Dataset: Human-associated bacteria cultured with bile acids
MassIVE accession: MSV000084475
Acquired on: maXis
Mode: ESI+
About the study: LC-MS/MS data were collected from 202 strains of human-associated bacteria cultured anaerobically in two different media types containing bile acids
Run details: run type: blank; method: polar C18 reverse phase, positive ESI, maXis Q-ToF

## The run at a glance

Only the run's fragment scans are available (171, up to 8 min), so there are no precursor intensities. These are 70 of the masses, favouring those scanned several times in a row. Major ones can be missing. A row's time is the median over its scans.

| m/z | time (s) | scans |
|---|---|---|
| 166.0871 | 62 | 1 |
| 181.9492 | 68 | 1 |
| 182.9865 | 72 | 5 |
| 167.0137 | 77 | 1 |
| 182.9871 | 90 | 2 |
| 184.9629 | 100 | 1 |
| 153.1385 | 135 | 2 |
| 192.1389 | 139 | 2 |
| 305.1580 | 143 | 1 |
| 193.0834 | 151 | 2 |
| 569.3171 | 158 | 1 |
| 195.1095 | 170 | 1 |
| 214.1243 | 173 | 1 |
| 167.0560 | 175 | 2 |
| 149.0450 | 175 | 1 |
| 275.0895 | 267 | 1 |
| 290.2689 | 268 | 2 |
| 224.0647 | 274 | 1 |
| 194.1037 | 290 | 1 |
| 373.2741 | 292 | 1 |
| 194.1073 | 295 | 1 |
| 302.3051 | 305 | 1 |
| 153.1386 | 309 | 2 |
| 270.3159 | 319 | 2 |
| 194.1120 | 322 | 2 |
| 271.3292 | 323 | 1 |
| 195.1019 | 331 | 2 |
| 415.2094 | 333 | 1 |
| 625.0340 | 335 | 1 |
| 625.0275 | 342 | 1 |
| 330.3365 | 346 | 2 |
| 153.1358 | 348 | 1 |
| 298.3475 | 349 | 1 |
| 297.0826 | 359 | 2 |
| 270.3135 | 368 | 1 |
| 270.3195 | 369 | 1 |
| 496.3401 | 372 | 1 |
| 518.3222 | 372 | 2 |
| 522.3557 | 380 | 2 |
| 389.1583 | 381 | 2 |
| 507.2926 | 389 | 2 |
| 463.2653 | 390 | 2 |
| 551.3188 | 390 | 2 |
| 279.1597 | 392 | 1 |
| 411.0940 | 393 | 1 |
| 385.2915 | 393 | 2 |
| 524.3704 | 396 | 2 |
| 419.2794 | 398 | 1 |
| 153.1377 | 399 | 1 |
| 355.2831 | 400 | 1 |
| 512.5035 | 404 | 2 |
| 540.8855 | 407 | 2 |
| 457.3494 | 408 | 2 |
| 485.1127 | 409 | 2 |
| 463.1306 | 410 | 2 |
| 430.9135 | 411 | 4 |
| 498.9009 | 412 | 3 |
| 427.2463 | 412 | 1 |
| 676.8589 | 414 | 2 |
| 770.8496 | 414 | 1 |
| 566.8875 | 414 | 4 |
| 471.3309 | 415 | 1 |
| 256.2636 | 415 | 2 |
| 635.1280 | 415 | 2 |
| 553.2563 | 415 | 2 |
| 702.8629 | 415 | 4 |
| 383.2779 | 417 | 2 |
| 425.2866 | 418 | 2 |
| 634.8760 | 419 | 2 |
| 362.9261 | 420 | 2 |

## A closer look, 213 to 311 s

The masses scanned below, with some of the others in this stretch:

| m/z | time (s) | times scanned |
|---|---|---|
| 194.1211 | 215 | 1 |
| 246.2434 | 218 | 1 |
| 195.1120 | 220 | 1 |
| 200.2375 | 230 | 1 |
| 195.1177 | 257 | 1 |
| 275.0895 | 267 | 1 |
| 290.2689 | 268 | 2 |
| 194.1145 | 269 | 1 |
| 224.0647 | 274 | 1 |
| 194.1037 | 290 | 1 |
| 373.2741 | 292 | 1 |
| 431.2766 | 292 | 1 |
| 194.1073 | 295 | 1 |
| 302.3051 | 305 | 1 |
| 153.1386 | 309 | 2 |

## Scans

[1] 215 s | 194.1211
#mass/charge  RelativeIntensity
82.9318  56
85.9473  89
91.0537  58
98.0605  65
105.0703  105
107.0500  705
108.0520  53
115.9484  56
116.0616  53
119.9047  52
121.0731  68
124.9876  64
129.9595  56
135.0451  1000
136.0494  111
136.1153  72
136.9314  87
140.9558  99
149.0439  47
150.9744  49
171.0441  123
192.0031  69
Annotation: No annotation.

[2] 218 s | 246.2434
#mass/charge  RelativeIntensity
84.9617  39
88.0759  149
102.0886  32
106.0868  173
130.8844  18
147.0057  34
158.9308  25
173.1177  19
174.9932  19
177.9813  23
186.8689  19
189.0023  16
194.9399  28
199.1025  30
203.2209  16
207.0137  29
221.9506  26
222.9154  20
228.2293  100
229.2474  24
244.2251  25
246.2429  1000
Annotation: Likely formula C14H31NO2 ([M+H]+, ion C14H32NO2+).

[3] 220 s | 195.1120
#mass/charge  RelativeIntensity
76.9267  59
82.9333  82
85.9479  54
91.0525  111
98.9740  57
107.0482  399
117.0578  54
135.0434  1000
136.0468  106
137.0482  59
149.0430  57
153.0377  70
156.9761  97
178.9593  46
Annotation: Ion formula C10H15N2O2+; adduct and structure open. This scan alone may not settle the call.
Annotated peaks:
  135.0434 = C8H7O2+ (C2H8N2 lost)
  107.0482 = C7H7O+ (C3H8N2O lost)
Structure candidates for C10H14N2O2 [M+H]+, most likely first:
  4-[(2-aminoethylamino)methyl]benzoic acid, NCCNCc1ccc(C(=O)O)cc1: 0.09
  2-aminoethyl 4-(aminomethyl)benzoate, NCCOC(=O)c1ccc(CN)cc1: 0.04
  not listed: 0.87

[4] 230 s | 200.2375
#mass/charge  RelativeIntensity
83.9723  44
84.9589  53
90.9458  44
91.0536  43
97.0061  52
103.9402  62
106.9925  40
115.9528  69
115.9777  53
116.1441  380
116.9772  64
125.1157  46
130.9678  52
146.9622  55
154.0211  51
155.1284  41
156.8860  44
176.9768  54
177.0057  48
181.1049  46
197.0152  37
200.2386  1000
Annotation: Tentative composition C13H30N+.

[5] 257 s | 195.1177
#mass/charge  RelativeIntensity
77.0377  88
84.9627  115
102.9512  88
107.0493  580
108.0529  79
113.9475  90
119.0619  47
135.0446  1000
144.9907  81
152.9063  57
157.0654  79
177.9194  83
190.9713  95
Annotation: Low-mass fragments fit 77.0377 C6H5+.

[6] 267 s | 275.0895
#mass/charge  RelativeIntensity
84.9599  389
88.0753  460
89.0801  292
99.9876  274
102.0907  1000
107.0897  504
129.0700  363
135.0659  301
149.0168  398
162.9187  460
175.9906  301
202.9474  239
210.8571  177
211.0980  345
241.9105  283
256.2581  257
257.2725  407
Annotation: Low-mass fragments fit 129.0700 C10H9+, 88.0753 C4H10NO+.

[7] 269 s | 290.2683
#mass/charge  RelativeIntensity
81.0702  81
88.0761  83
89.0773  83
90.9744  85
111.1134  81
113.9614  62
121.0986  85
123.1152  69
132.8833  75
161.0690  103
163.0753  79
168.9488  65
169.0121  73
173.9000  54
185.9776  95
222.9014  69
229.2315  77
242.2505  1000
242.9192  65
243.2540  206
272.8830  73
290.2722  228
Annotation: Ion formula C16H36NO3+; adduct and structure open. This scan alone may not settle the call. Some main peaks are unassigned, so the spectrum may be mixed.

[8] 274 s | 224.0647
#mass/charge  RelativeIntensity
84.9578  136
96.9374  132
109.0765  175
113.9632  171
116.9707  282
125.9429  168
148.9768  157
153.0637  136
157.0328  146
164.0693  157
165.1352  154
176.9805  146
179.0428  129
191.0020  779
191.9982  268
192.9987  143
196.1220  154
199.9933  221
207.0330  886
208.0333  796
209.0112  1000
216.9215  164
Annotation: Precursor loses CH3NO to 179.0428.

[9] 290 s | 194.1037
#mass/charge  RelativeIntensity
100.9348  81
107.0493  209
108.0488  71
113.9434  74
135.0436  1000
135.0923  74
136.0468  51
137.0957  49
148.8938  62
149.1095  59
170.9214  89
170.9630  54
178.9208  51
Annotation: Unknown.

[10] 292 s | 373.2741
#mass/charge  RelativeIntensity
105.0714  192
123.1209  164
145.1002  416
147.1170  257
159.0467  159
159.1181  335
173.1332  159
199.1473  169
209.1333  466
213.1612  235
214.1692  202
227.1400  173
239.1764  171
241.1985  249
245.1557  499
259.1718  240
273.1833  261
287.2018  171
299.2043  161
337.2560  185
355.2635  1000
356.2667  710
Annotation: Ion formula C24H37O3+; adduct and structure open. Some main peaks are unassigned, so the spectrum may be mixed.

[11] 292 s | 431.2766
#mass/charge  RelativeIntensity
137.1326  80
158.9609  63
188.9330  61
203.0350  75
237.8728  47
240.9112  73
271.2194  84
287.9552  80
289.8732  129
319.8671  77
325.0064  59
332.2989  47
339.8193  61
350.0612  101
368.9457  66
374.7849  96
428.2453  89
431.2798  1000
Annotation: Ion formula C24H40NaO5+; adduct and structure open. This scan alone may not settle the call.

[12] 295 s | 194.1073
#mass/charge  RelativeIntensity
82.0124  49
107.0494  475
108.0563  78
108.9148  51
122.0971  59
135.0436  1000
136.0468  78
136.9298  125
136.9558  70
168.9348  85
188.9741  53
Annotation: Low-mass fragments fit 122.0971 C8H12N+.

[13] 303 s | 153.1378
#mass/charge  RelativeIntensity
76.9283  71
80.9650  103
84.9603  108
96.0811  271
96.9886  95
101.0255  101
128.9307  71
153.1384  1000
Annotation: Tentative composition C9H17N2+. This scan alone may not settle the call.

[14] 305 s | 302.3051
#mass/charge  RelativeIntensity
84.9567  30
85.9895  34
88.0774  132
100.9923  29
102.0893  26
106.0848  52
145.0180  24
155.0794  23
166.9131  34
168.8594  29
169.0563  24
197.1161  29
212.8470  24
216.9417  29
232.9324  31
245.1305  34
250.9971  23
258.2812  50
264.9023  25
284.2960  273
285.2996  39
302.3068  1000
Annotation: Likely formula C18H39NO2 ([M+H]+, ion C18H40NO2+).

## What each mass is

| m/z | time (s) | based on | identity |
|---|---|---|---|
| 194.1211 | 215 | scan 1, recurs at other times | no label (perhaps background, or a peak's tail) |
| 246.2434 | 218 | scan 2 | probably C14H31NO2 [M+H]+ |
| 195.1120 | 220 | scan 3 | probably C10H15N2O2+ |
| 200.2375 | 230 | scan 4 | tentatively C13H30N+ |
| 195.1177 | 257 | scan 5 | no label |
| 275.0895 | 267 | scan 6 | no label |
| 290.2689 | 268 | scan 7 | probably C16H36NO3+ (the spectrum may be mixed) |
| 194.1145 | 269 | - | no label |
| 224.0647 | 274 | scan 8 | no label |
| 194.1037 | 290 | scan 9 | no label |
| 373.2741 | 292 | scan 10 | probably C24H37O3+ (the spectrum may be mixed) |
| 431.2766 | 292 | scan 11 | probably C24H40NaO5+ |
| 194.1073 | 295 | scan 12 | no label |
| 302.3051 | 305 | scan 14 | probably C18H39NO2 [M+H]+ |
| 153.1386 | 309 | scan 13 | tentatively C9H17N2+ |